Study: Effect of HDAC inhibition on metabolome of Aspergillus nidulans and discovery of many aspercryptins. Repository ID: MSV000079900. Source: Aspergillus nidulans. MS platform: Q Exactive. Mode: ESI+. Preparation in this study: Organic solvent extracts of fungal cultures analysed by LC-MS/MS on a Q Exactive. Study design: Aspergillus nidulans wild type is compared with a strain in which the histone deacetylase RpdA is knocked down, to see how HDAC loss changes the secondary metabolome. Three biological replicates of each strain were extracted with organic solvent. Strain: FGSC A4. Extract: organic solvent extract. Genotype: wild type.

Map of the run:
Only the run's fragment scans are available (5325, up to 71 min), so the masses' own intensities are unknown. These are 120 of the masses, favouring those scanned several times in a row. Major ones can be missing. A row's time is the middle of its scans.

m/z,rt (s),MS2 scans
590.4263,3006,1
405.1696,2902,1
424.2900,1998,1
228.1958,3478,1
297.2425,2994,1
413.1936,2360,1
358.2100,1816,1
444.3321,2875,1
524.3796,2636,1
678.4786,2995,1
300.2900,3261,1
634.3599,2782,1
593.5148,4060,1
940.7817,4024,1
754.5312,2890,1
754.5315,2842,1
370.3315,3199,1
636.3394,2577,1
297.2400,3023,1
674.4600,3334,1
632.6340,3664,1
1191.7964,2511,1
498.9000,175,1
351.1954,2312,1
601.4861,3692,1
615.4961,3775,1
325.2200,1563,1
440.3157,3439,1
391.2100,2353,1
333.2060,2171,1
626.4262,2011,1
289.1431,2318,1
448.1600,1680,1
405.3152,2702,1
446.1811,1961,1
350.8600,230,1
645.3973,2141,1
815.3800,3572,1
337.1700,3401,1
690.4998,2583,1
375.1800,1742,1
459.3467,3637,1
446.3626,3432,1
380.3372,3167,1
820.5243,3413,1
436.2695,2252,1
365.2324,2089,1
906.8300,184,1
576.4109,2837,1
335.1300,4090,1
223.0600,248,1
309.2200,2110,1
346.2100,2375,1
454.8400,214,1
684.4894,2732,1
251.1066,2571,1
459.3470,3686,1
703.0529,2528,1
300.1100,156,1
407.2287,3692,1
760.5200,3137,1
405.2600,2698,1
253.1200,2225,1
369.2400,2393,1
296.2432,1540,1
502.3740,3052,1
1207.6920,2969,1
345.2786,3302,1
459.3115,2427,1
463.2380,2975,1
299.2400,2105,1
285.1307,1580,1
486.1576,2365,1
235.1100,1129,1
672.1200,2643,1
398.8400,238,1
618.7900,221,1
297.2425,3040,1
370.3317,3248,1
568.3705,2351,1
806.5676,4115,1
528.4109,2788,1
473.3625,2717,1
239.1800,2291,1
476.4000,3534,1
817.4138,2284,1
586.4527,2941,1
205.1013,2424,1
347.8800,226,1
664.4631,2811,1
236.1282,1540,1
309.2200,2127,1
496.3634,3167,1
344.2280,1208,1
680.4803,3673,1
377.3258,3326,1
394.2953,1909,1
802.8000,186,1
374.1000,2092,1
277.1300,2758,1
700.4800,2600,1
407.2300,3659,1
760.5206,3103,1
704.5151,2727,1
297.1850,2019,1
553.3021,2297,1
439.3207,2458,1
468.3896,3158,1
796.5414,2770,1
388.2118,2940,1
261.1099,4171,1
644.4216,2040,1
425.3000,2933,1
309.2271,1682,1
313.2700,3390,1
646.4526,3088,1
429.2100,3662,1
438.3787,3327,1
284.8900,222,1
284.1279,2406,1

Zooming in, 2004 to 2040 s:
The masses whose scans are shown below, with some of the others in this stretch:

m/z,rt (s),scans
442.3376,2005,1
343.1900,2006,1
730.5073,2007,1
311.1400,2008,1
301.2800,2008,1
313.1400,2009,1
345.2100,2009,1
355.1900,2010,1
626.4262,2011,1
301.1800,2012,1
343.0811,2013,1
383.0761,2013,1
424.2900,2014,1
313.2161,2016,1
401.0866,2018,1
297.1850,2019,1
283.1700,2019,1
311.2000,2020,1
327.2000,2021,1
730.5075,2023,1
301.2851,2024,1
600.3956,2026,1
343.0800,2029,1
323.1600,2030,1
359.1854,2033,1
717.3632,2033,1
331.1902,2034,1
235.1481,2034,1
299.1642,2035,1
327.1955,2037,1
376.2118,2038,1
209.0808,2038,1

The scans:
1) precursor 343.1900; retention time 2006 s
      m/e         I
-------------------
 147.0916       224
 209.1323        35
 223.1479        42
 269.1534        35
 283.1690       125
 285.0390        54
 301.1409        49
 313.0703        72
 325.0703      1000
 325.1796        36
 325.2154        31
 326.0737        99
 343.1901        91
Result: Tentative composition C21H27O4+. This scan alone may not settle the call. Much of the strong signal is not assigned to this ion.

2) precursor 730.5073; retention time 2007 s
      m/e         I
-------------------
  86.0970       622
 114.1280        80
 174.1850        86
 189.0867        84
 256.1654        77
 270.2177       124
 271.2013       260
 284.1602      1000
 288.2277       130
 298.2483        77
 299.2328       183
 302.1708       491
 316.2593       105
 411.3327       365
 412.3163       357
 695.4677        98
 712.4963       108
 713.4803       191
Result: Fragments with one fitting formula: 114.1280 C7H16N+, 86.0970 C5H12N+.

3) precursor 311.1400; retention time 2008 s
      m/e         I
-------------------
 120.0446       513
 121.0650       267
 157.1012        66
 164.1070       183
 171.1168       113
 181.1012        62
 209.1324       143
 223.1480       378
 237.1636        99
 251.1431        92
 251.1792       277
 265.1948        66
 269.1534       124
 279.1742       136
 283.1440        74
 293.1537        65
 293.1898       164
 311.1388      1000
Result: Fragments with one fitting formula: 171.1168 C13H15+, 157.1012 C12H13+, 121.0650 C8H9O+.

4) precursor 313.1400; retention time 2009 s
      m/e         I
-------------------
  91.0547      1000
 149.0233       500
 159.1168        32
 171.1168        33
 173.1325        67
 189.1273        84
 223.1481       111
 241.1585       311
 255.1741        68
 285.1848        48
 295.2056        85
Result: Fragments with one fitting formula: 173.1325 C13H17+, 91.0547 C7H7+.

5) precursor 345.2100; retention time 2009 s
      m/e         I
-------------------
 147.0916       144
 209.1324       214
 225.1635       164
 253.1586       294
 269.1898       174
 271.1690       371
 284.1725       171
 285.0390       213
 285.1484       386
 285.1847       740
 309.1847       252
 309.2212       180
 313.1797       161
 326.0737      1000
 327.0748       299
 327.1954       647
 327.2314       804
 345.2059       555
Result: Fragments with one fitting formula: 147.0916 C9H11N2+.

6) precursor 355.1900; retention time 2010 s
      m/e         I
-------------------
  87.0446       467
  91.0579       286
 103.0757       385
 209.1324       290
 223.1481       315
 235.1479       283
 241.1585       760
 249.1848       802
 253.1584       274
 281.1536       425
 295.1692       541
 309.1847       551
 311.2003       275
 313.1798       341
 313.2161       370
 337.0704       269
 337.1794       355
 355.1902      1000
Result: Composition C22H27O4+; not identified further. Estimated probability 0.99.
Annotated peaks:
- 87.0446: C4H7O2+
- 103.0757: C5H11O2+
- 209.1324: C16H17+
- 223.1481: C17H19+
- 235.1479: C18H19+
- 241.1585: C17H21O+
- 253.1584: C18H21O+
- 281.1536: C19H21O2+ loss of C3H6O2
- 295.1692: C20H23O2+ loss of C2H4O2
- 309.1847: C21H25O2+ loss of CH2O2
- 311.2003: C21H27O2+ loss of CO2
- 313.1798: C20H25O3+ loss of C2H2O
- 355.1902: C22H27O4+ (precursor)

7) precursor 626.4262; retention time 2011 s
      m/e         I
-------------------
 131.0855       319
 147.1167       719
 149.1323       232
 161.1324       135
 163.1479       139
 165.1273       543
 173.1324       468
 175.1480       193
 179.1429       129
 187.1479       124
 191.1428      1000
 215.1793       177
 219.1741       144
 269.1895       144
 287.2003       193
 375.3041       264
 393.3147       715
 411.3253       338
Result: C34H60NO9+; most likely C34H56O9 as [M+NH4]+. No structure assigned. Estimated probability 0.78.
Annotated peaks:
- 131.0855: C10H11+
- 147.1167: C11H15+
- 149.1323: C11H17+
- 161.1324: C12H17+
- 163.1479: C12H19+
- 165.1273: C11H17O+
- 173.1324: C13H17+
- 175.1480: C13H19+
- 179.1429: C12H19O+
- 187.1479: C14H19+
- 191.1428: C13H19O+
- 215.1793: C16H23+
- 219.1741: C15H23O+
- 287.2003: C19H27O2+

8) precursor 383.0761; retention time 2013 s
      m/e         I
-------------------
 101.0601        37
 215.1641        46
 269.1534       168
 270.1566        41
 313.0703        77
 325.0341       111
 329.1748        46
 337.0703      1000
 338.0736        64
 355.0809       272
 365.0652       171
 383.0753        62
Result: C20H15O8+; most likely C20H14O8 as [M+H]+. No structure assigned.

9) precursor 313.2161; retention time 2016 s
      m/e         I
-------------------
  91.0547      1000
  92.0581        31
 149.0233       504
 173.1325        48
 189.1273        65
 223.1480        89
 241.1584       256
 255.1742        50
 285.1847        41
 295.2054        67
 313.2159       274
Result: Composition C21H29O2+; not identified further. Estimated probability 0.95.
Annotated peaks:
- 91.0547: C7H7+
- 173.1325: C13H17+
- 189.1273: C13H17O+
- 223.1480: C17H19+ loss of C4H10O2
- 241.1584: C17H21O+ loss of C4H8O
- 255.1742: C18H23O+ loss of C3H6O
- 285.1847: C19H25O2+ loss of C2H4
- 295.2054: C21H27O+ loss of H2O
- 313.2159: C21H29O2+ (precursor)

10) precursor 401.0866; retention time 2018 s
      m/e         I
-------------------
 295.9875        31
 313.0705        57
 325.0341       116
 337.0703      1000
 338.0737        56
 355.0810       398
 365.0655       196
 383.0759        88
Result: Composition C20H17O9+; not identified further. Estimated probability 1.00. Likely class: Anthracenes.
Annotated peaks:
- 313.0705: C17H13O6+ loss of C3H4O3
- 325.0341: C17H9O7+ loss of C3H8O2
- 337.0703: C19H13O6+ loss of CH2O2 + H2O
- 355.0810: C19H15O7+ loss of CH2O2
- 365.0655: C20H13O7+ loss of 2 H2O
- 383.0759: C20H15O8+ loss of H2O

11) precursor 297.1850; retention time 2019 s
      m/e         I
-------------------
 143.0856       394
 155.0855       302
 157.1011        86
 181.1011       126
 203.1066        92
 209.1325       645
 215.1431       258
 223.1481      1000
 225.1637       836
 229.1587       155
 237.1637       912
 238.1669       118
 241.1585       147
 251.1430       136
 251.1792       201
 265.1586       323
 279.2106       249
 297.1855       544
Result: Composition C20H25O2+; not identified further. Estimated probability 1.00.
Annotated peaks:
- 143.0856: C11H11+
- 155.0855: C12H11+
- 157.1011: C12H13+
- 181.1011: C14H13+
- 203.1066: C13H15O2+ loss of C7H10
- 209.1325: C16H17+ loss of C4H8O2
- 215.1431: C15H19O+ loss of C5H6O
- 223.1481: C17H19+ loss of C3H6O2
- 225.1637: C17H21+ loss of C3H4O2
- 229.1587: C16H21O+ loss of C4H4O
- 237.1637: C18H21+ loss of C2H4O2
- 241.1585: C17H21O+ loss of C3H4O
- 251.1430: C18H19O+ loss of C2H6O
- 251.1792: C19H23+ loss of CH2O2
- 265.1586: C19H21O+ loss of CH4O
- 297.1855: C20H25O2+ (precursor)

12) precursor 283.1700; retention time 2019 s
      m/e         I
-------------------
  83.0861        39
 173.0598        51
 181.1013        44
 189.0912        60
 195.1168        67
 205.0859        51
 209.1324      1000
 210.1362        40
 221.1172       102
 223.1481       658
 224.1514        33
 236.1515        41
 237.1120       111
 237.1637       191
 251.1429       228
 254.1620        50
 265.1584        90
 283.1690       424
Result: Composition C19H23O2+; not identified further. Estimated probability 1.00.
Annotated peaks:
- 173.0598: C11H9O2+
- 181.1013: C14H13+
- 189.0912: C12H13O2+ loss of C7H10
- 195.1168: C15H15+ loss of C4H8O2
- 209.1324: C16H17+ loss of C3H6O2
- 223.1481: C17H19+ loss of C2H4O2
- 237.1637: C18H21+ loss of CH2O2
- 251.1429: C18H19O+ loss of CH4O
- 283.1690: C19H23O2+ (precursor)

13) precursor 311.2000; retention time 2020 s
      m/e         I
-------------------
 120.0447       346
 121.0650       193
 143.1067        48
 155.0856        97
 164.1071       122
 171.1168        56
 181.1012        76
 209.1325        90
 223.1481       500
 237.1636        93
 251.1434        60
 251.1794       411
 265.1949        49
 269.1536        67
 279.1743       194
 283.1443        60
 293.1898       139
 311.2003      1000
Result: Tentative composition C21H27O2+. Another ion of the same compound would help confirm this. Estimated probability 0.86.
Annotated peaks:
- 121.0650: C8H9O+
- 143.1067: C8H15O2+
- 155.0856: C12H11+
- 171.1168: C13H15+
- 181.1012: C14H13+
- 209.1325: C16H17+
- 223.1481: C17H19+ loss of C4H8O2
- 237.1636: C18H21+ loss of C3H6O2
- 251.1434: C18H19O+ loss of C3H8O
- 251.1794: C19H23+ loss of C2H4O2
- 265.1949: C20H25+ loss of CH2O2
- 269.1536: C18H21O2+ loss of C3H6
- 279.1743: C20H23O+ loss of CH4O
- 293.1898: C21H25O+ loss of H2O
- 311.2003: C21H27O2+ (precursor)

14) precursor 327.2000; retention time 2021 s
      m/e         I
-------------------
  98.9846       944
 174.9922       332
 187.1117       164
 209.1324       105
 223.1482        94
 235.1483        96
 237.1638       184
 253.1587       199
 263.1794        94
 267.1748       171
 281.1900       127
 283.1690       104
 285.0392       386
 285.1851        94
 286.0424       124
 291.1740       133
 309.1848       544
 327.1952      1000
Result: Not annotated.

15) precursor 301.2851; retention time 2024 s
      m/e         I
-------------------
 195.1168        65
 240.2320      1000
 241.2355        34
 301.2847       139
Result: Composition C17H37N2O2+; not identified further. Estimated probability 0.91.
Annotated peaks:
- 240.2320: C15H30NO+ loss of C2H7NO
- 301.2847: C17H37N2O2+ (precursor)
Ranked candidates:
- lauramidopropyl dimethylamine oxide, CCCCCCCCCCCC(=O)NCCC[N+](C)(C)[O-] as [M+H]+ (0.46)
- N-[3-(2-hydroxyethylamino)propyl]dodecanamide, CCCCCCCCCCCC(=O)NCCCNCCO as [M+H]+ (0.06)
- N-[2-(2-hydroxyethylamino)ethyl]tridecanamide, CCCCCCCCCCCCC(=O)NCCNCCO as [M+H]+ (0.05)
- 3-(dodecanoylamino)propyl-hydroxy-dimethylazanium, CCCCCCCCCCCC(=O)NCCC[N+](C)(C)O as [M]+ (0.03)
- something else (0.40)

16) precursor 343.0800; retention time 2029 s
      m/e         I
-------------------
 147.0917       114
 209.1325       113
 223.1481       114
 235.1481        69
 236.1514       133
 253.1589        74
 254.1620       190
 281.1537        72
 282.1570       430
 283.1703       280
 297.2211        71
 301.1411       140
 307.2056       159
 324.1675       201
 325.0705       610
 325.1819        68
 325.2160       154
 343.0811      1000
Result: Losses from the precursor: H2O to 325.0705. Fragments with one fitting formula: 147.0917 C9H11N2+.

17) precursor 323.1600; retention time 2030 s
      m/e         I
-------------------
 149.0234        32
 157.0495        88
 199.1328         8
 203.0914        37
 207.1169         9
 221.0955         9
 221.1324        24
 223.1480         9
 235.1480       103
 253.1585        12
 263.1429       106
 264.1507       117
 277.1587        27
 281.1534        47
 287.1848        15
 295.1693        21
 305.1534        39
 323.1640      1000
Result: Losses from the precursor: HCl to 287.1848.

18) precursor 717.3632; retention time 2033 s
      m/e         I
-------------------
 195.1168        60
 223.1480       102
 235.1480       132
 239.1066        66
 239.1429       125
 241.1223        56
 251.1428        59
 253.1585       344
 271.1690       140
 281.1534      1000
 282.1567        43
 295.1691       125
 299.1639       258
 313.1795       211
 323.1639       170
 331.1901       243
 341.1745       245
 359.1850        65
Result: Tentative composition C42H53O10+. Estimated probability 0.79.
Annotated peaks:
- 195.1168: C15H15+
- 223.1480: C17H19+
- 235.1480: C18H19+
- 239.1066: C16H15O2+
- 239.1429: C17H19O+
- 241.1223: C16H17O2+
- 251.1428: C18H19O+
- 253.1585: C18H21O+
- 271.1690: C18H23O2+
- 281.1534: C19H21O2+
- 295.1691: C20H23O2+
- 299.1639: C19H23O3+
- 313.1795: C20H25O3+
- 323.1639: C21H23O3+
- 331.1901: C20H27O4+
- 341.1745: C21H25O4+
- 359.1850: C21H27O5+

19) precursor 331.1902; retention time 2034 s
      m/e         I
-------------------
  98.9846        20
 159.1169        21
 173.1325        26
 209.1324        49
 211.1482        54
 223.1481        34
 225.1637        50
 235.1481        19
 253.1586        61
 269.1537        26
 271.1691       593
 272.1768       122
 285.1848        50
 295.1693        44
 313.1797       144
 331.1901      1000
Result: Composition C20H27O4+; not identified further. Estimated probability 0.99.
Annotated peaks:
- 173.1325: C13H17+
- 209.1324: C16H17+
- 211.1482: C16H19+
- 223.1481: C17H19+
- 225.1637: C17H21+
- 253.1586: C18H21O+ loss of C2H6O3
- 269.1537: C18H21O2+ loss of C2H6O2
- 271.1691: C18H23O2+ loss of C2H4O2
- 285.1848: C19H25O2+ loss of CH2O2
- 295.1693: C20H23O2+ loss of 2 H2O
- 313.1797: C20H25O3+ loss of H2O
- 331.1901: C20H27O4+ (precursor)

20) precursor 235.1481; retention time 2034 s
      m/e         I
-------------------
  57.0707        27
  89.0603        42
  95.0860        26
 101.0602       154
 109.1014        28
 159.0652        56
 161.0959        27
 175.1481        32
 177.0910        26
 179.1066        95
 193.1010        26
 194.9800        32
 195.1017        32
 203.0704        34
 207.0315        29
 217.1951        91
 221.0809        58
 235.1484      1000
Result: Tentative composition C18H19+. Another ion of the same compound would help confirm this.

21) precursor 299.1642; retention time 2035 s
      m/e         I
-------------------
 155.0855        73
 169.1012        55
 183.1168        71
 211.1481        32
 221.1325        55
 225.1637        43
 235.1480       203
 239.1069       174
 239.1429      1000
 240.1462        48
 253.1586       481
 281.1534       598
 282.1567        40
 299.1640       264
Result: Composition C19H23O3+; not identified further. Estimated probability 1.00.
Annotated peaks:
- 155.0855: C12H11+
- 169.1012: C13H13+
- 183.1168: C14H15+
- 221.1325: C17H17+ loss of C2H6O3
- 225.1637: C17H21+ loss of C2H2O3
- 235.1480: C18H19+ loss of CH2O2 + H2O
- 239.1069: C16H15O2+ loss of C3H8O
- 239.1429: C17H19O+ loss of C2H4O2
- 253.1586: C18H21O+ loss of CH2O2
- 281.1534: C19H21O2+ loss of H2O
- 299.1640: C19H23O3+ (precursor)

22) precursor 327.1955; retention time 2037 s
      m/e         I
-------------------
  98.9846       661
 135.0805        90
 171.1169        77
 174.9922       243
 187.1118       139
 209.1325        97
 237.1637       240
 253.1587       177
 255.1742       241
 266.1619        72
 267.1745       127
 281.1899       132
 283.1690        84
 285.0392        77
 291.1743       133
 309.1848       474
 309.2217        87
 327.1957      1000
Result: Composition C21H27O3+; not identified further. Estimated probability 0.96.
Annotated peaks:
- 135.0805: C9H11O+
- 171.1169: C13H15+
- 187.1118: C13H15O+
- 209.1325: C16H17+
- 237.1637: C18H21+ loss of C3H6O3
- 253.1587: C18H21O+ loss of C3H6O2
- 255.1742: C18H23O+ loss of C3H4O2
- 267.1745: C19H23O+ loss of C2H4O2
- 281.1899: C20H25O+ loss of CH2O2
- 283.1690: C19H23O2+ loss of C2H4O
- 291.1743: C21H23O+ loss of 2 H2O
- 309.1848: C21H25O2+ loss of H2O
- 327.1957: C21H27O3+ (precursor)
Ranked candidates:
- Hydrocortisone, CC12CCC(=O)C=C1CCC1C2C(O)CC2(C)C1CCC2(O)C(=O)CO as [M+H-2H2O]+ (0.25)
- CC(=O)C1CCC2(O)C3=CC(=O)C4CC(O)CCC4(C)C3CC(O)C12C as [M+H-2H2O]+ (0.08)
- Anecortave, CC12CCC(=O)C=C1CCC1C2=CCC2(C)C1CCC2(O)C(=O)CO as [M+H-H2O]+ (0.05)
- something else (0.62)

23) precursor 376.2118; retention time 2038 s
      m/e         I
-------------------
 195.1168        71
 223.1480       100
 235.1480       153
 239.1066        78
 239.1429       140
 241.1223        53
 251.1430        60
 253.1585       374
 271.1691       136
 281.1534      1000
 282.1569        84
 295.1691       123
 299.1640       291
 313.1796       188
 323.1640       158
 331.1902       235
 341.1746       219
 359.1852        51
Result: Composition C21H30NO5+; not identified further. Estimated probability 0.99.
Annotated peaks:
- 195.1168: C15H15+
- 223.1480: C17H19+
- 235.1480: C18H19+
- 239.1429: C17H19O+
- 241.1223: C16H17O2+
- 251.1430: C18H19O+
- 253.1585: C18H21O+
- 271.1691: C18H23O2+
- 281.1534: C19H21O2+
- 295.1691: C20H23O2+
- 299.1640: C19H23O3+ loss of C2H7NO2
- 313.1796: C20H25O3+ loss of CH5NO2
- 323.1640: C21H23O3+ loss of 2 H2O + NH3
- 331.1902: C20H27O4+ loss of CH3NO
- 341.1746: C21H25O4+ loss of H2O + NH3
- 359.1852: C21H27O5+ loss of NH3

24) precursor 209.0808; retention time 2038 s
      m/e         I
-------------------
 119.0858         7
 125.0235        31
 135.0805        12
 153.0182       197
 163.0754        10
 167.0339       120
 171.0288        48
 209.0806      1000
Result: Composition C11H13O4+; not identified further. Estimated probability 1.00.
Annotated peaks:
- 125.0235: C6H5O3+ loss of C5H8O
- 135.0805: C9H11O+ loss of C2H2O3
- 153.0182: C7H5O4+ loss of C4H8
- 163.0754: C10H11O2+ loss of CH2O2
- 167.0339: C8H7O4+ loss of C3H6
- 209.0806: C11H13O4+ (precursor)

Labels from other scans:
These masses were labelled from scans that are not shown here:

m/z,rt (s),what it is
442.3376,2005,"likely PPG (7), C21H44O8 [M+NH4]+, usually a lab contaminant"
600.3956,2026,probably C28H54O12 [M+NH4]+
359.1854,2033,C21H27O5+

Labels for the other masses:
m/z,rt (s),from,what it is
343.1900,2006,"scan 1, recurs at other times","tentatively C21H27O4+ (the spectrum may be mixed) (perhaps background, or a peak's tail)"
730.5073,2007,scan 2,not assigned
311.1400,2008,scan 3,not assigned
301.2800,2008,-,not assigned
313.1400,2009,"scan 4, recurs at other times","not assigned (perhaps background, or a peak's tail)"
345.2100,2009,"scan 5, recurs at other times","not assigned (perhaps background, or a peak's tail)"
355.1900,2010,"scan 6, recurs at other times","C22H27O4+ (perhaps background, or a peak's tail)"
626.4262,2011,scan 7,probably C34H56O9 [M+NH4]+
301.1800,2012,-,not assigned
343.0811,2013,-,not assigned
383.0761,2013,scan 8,probably C20H14O8 [M+H]+
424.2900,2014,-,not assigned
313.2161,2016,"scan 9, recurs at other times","C21H29O2+ (perhaps background, or a peak's tail)"
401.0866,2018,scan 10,C20H17O9+
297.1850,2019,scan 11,C20H25O2+
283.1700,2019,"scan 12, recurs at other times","C19H23O2+ (perhaps background, or a peak's tail)"
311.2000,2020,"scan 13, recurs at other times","tentatively C21H27O2+ (perhaps background, or a peak's tail)"
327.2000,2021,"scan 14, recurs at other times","not assigned (perhaps background, or a peak's tail)"
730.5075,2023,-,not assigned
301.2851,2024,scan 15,C17H37N2O2+
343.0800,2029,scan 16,not assigned
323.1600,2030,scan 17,not assigned
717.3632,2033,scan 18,tentatively C42H53O10+
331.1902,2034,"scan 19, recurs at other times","C20H27O4+ (perhaps background, or a peak's tail)"
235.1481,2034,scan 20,tentatively C18H19+
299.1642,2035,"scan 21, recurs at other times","C19H23O3+ (perhaps background, or a peak's tail)"
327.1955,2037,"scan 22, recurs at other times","C21H27O3+ (perhaps background, or a peak's tail)"
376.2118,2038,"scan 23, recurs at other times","C21H30NO5+ (perhaps background, or a peak's tail)"
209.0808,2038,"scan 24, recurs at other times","C11H13O4+ (perhaps background, or a peak's tail)"